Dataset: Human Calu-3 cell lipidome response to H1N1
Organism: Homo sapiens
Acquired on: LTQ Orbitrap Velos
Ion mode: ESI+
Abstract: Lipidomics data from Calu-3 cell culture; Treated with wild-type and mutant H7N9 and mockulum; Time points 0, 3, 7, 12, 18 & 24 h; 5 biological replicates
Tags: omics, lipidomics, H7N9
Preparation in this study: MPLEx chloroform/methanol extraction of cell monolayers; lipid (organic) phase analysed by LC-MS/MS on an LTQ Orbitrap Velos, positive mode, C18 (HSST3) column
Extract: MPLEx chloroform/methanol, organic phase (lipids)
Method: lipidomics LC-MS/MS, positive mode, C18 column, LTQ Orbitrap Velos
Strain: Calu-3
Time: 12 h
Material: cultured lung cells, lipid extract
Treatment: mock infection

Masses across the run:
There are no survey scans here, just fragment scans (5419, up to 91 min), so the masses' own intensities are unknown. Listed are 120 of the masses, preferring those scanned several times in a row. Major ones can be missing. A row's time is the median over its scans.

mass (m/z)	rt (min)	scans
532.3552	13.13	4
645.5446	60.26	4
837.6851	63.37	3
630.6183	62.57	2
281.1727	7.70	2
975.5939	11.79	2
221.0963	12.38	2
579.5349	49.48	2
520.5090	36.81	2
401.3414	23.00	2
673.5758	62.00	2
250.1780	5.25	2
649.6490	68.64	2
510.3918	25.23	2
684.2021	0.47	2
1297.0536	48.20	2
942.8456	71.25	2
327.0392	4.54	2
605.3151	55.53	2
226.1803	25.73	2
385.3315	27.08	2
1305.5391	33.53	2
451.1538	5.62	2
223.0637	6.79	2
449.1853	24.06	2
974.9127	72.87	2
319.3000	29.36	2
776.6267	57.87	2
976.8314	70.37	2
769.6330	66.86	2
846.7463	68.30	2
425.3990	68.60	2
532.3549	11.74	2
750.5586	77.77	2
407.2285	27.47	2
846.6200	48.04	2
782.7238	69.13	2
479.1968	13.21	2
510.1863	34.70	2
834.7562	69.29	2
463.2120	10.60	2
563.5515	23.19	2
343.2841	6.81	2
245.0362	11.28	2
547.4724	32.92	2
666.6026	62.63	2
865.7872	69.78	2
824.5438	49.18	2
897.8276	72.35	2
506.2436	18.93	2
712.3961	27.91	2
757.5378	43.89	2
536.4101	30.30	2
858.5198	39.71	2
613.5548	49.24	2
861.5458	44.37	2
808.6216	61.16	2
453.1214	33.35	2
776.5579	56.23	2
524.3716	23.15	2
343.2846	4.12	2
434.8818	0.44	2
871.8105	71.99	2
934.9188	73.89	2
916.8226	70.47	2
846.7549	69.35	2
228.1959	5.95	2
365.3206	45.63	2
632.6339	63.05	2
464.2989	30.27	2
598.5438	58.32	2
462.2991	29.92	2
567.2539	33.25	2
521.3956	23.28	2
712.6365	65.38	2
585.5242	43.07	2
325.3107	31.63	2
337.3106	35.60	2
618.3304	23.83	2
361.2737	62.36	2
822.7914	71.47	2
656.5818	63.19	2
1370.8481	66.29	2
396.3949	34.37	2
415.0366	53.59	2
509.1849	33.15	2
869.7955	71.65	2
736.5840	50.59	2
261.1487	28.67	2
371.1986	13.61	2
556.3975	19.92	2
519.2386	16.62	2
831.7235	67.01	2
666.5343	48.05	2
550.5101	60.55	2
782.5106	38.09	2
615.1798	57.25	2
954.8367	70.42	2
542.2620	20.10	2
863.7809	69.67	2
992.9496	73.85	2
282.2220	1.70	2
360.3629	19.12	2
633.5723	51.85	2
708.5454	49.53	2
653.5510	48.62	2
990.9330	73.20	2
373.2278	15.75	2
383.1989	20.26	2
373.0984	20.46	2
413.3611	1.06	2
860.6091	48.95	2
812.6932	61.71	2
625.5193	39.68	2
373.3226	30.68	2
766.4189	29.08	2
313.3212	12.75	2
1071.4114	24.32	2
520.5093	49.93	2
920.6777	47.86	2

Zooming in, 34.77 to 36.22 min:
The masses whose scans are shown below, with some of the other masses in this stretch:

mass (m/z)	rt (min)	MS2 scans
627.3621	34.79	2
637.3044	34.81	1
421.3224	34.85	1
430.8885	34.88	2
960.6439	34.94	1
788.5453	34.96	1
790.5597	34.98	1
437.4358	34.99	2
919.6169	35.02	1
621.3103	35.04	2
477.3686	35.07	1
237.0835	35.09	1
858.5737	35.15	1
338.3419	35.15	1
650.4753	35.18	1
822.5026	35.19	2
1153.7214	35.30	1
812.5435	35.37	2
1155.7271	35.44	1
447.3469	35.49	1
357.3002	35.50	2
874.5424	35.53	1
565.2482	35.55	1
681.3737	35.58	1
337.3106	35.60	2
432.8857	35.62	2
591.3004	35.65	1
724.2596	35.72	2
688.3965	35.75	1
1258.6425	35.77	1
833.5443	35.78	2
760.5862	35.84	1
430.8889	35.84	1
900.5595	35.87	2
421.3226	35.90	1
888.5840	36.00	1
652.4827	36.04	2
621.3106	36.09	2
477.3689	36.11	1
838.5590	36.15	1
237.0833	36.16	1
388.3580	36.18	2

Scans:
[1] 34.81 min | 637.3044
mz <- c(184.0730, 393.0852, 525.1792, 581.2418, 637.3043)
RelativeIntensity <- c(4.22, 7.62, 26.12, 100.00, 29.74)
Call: Neutral losses: C4H8 to 581.2418. Candidate ion formulas, none certain: C33H49O10S+, score 0.57. The first would be C33H48O10S as [M+H]+. Assuming C33H49O10S+: assigned product ions: 581.2418 C29H41O10S+, 525.1792 C25H33O10S+, 393.0852 C15H21O10S+. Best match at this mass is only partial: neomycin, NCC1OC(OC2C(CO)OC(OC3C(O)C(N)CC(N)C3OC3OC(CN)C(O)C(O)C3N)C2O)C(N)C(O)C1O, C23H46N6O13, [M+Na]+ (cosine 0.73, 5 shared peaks).

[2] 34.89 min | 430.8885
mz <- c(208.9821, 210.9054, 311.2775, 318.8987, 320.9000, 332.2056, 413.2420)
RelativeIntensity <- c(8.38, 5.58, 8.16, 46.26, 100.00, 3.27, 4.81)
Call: Likely inorganic or metal-containing ion. A better scan would help confirm this. (p = 0.78)

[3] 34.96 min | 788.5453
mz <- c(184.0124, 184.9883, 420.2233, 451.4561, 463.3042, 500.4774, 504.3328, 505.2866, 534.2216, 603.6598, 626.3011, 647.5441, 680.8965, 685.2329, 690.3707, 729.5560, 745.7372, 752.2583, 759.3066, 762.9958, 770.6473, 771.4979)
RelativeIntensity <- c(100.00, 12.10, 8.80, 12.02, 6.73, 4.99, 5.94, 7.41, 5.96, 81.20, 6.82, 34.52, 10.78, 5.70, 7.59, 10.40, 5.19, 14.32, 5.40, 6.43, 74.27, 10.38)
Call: Best ion formula, uncertain: C42H79NO10P+.

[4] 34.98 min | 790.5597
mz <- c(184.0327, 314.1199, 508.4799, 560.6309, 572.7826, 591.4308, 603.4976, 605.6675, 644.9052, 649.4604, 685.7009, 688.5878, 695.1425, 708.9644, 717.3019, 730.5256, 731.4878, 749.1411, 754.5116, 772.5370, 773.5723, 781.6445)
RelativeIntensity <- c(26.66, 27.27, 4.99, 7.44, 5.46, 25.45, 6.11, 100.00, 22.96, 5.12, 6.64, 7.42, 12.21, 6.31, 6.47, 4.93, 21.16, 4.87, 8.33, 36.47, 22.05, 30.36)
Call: Best ion formula, uncertain: C42H81NO10P+. A better scan would help confirm this.

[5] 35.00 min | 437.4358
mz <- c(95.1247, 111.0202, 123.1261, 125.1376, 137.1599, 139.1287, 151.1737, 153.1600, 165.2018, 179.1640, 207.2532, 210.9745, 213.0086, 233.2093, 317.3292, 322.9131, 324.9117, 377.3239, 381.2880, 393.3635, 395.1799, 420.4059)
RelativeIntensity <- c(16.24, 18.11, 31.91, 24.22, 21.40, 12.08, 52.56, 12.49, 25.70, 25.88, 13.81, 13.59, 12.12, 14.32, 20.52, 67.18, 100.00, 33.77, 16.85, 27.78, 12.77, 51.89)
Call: Ion formula C29H57O2+; adduct and structure open. A better scan would help confirm this. Much of the strong signal is not assigned to this ion.

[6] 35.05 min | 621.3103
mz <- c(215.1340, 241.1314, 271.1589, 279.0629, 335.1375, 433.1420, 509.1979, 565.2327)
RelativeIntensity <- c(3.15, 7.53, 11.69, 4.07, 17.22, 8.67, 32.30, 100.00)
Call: Ion formula C33H51O7P2+; adduct and structure open. A better scan would help confirm this. Much of the strong signal is not assigned to this ion.

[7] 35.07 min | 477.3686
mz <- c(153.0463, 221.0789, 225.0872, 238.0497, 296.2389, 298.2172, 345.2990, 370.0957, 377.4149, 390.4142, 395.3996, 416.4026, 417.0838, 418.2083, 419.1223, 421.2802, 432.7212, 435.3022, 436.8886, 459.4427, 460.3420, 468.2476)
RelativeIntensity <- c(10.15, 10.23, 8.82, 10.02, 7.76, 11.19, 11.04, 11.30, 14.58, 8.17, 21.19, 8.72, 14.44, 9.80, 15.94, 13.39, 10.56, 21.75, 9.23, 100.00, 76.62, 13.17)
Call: Best ion formula, uncertain: C28H49N2O4+.

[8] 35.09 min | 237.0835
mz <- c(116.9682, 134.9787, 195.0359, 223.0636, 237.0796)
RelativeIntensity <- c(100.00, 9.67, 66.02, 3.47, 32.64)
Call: Likely inorganic or metal-containing ion. (p = 0.93)

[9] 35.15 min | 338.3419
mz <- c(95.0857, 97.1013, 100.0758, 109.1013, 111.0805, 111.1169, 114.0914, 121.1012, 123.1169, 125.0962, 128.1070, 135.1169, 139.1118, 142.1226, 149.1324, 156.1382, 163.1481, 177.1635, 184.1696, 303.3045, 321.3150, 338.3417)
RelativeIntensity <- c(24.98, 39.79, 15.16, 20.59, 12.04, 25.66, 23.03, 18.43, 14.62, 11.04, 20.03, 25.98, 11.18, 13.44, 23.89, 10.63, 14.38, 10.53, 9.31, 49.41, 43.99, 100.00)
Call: C22H44NO+; most likely C22H43NO as [M+H]+. No structure assigned. (p = 0.97). Likely class: Fatty Acyls.
Annotated peaks: 338.3417: C22H44NO+ (precursor) | 321.3150: C22H41O+ | 303.3045: C22H39+ | 184.1696: C11H22NO+ | 177.1635: C13H21+ | 163.1481: C12H19+ | 156.1382: C9H18NO+ | 149.1324: C11H17+ | 142.1226: C8H16NO+ | 139.1118: C9H15O+ | 135.1169: C10H15+ | 128.1070: C7H14NO+ | 125.0962: C8H13O+ | 123.1169: C9H15+ | 121.1012: C9H13+ | 114.0914: C6H12NO+ | 111.1169: C8H15+ | 111.0805: C7H11O+ | 109.1013: C8H13+ | 100.0758: C5H10NO+ | 97.1013: C7H13+ | 95.0857: C7H11+

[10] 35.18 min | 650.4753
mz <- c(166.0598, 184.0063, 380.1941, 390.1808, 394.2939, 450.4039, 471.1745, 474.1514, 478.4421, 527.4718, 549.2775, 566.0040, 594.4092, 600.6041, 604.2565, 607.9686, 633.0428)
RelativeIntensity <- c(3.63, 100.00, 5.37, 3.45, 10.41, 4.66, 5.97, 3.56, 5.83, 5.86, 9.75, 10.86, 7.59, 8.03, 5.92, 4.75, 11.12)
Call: Best ion formula, uncertain: C34H69NO8P+. A better scan would help confirm this.

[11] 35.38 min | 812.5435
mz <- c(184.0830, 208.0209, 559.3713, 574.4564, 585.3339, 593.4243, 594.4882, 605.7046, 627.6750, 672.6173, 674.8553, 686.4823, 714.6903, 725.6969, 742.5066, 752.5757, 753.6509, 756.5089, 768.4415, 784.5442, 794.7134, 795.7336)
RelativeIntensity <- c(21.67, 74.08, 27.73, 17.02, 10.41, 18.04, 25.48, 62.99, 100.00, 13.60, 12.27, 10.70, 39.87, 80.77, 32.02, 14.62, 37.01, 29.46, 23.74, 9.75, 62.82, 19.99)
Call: Best ion formula, uncertain: C44H79NO10P+. Much of the strong signal is not assigned to this ion.

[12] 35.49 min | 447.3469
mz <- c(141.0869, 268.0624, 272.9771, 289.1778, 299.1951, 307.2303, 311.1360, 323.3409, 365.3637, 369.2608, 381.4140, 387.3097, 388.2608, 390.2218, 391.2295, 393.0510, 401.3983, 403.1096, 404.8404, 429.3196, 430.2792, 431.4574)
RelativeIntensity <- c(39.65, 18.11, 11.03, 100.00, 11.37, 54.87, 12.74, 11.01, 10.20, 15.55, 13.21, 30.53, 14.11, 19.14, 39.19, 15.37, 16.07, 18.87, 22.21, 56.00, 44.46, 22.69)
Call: Best ion formula, uncertain: C28H47O4+.

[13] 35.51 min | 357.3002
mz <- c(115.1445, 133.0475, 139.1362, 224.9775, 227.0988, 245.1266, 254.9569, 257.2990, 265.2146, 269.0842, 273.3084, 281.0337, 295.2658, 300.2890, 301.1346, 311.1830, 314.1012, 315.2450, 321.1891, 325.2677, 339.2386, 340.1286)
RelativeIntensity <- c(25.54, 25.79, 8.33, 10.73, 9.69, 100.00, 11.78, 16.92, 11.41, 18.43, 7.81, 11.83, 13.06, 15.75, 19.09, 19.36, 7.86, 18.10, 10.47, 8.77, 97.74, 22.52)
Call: Best ion formula, uncertain: C21H41O4+. A better scan would help confirm this. Much of the strong signal is not assigned to this ion.

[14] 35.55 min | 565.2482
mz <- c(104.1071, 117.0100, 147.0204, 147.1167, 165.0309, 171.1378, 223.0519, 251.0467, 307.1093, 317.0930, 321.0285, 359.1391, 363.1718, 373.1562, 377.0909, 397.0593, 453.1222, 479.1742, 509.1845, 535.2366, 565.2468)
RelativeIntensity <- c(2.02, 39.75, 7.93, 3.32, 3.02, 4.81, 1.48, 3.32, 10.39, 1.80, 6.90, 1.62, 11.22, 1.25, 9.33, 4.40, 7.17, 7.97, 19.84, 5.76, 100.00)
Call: Neutral losses: CH2O to 535.2366, C4H8 to 509.1845. By mass alone: 147.1167 C11H15+, 104.1071 C5H14NO+.

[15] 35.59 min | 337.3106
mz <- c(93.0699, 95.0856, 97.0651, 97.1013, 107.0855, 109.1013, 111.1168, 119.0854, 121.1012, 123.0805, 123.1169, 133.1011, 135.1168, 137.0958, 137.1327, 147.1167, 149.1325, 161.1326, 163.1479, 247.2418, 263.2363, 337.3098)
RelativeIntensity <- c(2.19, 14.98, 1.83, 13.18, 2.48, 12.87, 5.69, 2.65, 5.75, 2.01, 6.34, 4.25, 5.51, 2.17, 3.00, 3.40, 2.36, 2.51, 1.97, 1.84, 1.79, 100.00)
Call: C22H41O2+; most likely C22H40O2 as [M+H]+. No structure assigned. (p = 0.74).
Annotated peaks: 337.3098: C22H41O2+ (precursor) | 263.2363: C18H31O+ | 247.2418: C18H31+ | 163.1479: C12H19+ | 161.1326: C12H17+ | 149.1325: C11H17+ | 147.1167: C11H15+ | 137.1327: C10H17+ | 137.0958: C9H13O+ | 135.1168: C10H15+ | 133.1011: C10H13+ | 123.1169: C9H15+ | 123.0805: C8H11O+ | 121.1012: C9H13+ | 119.0854: C9H11+ | 111.1168: C8H15+ | 109.1013: C8H13+ | 107.0855: C8H11+ | 97.1013: C7H13+ | 97.0651: C6H9O+ | 95.0856: C7H11+ | 93.0699: C7H9+

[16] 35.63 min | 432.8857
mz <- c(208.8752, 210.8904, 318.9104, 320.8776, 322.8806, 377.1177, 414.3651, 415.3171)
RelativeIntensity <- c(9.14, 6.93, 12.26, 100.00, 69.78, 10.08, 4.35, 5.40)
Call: Likely inorganic or metal-containing ion. A better scan would help confirm this. (p = 0.78)

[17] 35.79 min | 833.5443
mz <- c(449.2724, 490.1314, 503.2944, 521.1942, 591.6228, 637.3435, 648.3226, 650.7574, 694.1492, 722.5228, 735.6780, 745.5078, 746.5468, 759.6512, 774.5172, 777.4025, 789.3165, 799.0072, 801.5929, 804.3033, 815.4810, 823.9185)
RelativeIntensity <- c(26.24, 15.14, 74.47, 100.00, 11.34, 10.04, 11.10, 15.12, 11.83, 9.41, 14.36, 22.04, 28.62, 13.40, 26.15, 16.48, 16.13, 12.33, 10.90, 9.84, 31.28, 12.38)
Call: Best ion formula, uncertain: C46H78N2O9P+. A better scan would help confirm this.

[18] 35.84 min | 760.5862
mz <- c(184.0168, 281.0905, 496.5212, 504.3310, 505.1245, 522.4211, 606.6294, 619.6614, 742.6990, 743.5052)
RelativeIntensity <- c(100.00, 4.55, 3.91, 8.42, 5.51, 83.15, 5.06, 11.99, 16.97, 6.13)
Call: Ion formula C42H83NO8P+; adduct and structure open. A better scan would help confirm this.

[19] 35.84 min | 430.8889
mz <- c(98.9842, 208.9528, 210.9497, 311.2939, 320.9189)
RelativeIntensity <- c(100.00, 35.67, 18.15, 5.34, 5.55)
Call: Likely inorganic or metal-containing ion. (p = 0.80)

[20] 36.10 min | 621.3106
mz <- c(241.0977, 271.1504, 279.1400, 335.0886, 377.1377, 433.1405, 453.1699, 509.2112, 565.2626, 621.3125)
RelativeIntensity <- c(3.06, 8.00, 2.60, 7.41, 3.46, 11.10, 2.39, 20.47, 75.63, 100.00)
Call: Ion formula C33H51O7P2+; adduct and structure open. A better scan would help confirm this.

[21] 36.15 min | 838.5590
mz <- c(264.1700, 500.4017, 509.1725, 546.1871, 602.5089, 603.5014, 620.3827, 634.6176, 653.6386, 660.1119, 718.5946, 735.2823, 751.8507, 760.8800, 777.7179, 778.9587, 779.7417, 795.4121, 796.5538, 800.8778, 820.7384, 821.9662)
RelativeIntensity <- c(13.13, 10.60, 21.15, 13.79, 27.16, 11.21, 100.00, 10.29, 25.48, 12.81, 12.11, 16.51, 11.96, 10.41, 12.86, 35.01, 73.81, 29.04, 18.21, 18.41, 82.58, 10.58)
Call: Best ion formula, uncertain: C46H81NO10P+. This ion alone may not settle the call.

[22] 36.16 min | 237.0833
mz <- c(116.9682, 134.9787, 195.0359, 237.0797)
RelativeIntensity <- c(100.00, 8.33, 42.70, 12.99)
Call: Likely inorganic or metal-containing ion. (p = 0.93)

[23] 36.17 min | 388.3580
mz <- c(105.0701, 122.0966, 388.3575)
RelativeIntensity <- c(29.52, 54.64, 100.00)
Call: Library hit: CCCCCCCCCCCCCCCCCC(=O)NCCc1ccccc1; C26H45NO; [M+H]+. Branching and double-bond position are not determined by this spectrum.
Annotated peaks: 388.3575: C26H46NO+ (precursor) | 122.0966: C8H12N+ | 105.0701: C8H9+

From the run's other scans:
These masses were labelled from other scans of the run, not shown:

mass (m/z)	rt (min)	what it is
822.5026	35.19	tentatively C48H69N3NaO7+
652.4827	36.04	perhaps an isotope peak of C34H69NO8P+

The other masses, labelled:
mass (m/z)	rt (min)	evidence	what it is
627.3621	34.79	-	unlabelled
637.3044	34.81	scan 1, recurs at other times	unlabelled (perhaps background, or a peak's tail)
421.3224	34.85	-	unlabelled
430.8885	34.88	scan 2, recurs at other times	probably an inorganic or metal-containing ion (perhaps background, or a peak's tail)
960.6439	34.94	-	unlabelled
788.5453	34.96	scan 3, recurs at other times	tentatively C42H79NO10P+ (perhaps background, or a peak's tail)
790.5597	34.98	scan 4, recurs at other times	tentatively C42H81NO10P+ (perhaps background, or a peak's tail)
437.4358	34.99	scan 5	probably C29H57O2+ (the spectrum may be mixed)
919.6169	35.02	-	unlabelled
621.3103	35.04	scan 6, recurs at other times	probably C33H51O7P2+ (the spectrum may be mixed) (perhaps background, or a peak's tail)
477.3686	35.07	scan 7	tentatively C28H49N2O4+
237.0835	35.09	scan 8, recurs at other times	probably an inorganic or metal-containing ion (perhaps background, or a peak's tail)
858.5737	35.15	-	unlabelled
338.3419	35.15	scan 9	probably C22H43NO [M+H]+
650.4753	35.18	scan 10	tentatively C34H69NO8P+
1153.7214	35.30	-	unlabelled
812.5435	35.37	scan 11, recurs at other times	tentatively C44H79NO10P+ (the spectrum may be mixed) (perhaps background, or a peak's tail)
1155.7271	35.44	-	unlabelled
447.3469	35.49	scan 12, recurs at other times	tentatively C28H47O4+ (perhaps background, or a peak's tail)
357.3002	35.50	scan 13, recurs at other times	tentatively C21H41O4+ (the spectrum may be mixed) (perhaps background, or a peak's tail)
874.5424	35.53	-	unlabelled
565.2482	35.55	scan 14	unlabelled
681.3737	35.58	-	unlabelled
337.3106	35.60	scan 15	probably C22H40O2 [M+H]+
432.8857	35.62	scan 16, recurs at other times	probably an inorganic or metal-containing ion (perhaps background, or a peak's tail)
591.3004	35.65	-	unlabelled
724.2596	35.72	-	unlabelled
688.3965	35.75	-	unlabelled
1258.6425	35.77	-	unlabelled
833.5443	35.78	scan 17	tentatively C46H78N2O9P+
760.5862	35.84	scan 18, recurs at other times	probably C42H83NO8P+ (perhaps background, or a peak's tail)
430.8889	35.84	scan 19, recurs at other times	probably an inorganic or metal-containing ion (perhaps background, or a peak's tail)
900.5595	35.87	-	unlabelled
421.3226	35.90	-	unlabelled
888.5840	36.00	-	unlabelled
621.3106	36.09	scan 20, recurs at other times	probably C33H51O7P2+ (perhaps background, or a peak's tail)
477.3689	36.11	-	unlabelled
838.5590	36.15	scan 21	tentatively C46H81NO10P+
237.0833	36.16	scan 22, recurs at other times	probably an inorganic or metal-containing ion (perhaps background, or a peak's tail)
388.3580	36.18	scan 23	putatively CCCCCCCCCCCCCCCCCC(=O)NCCc1ccccc1 or an isomer, C26H45NO [M+H]+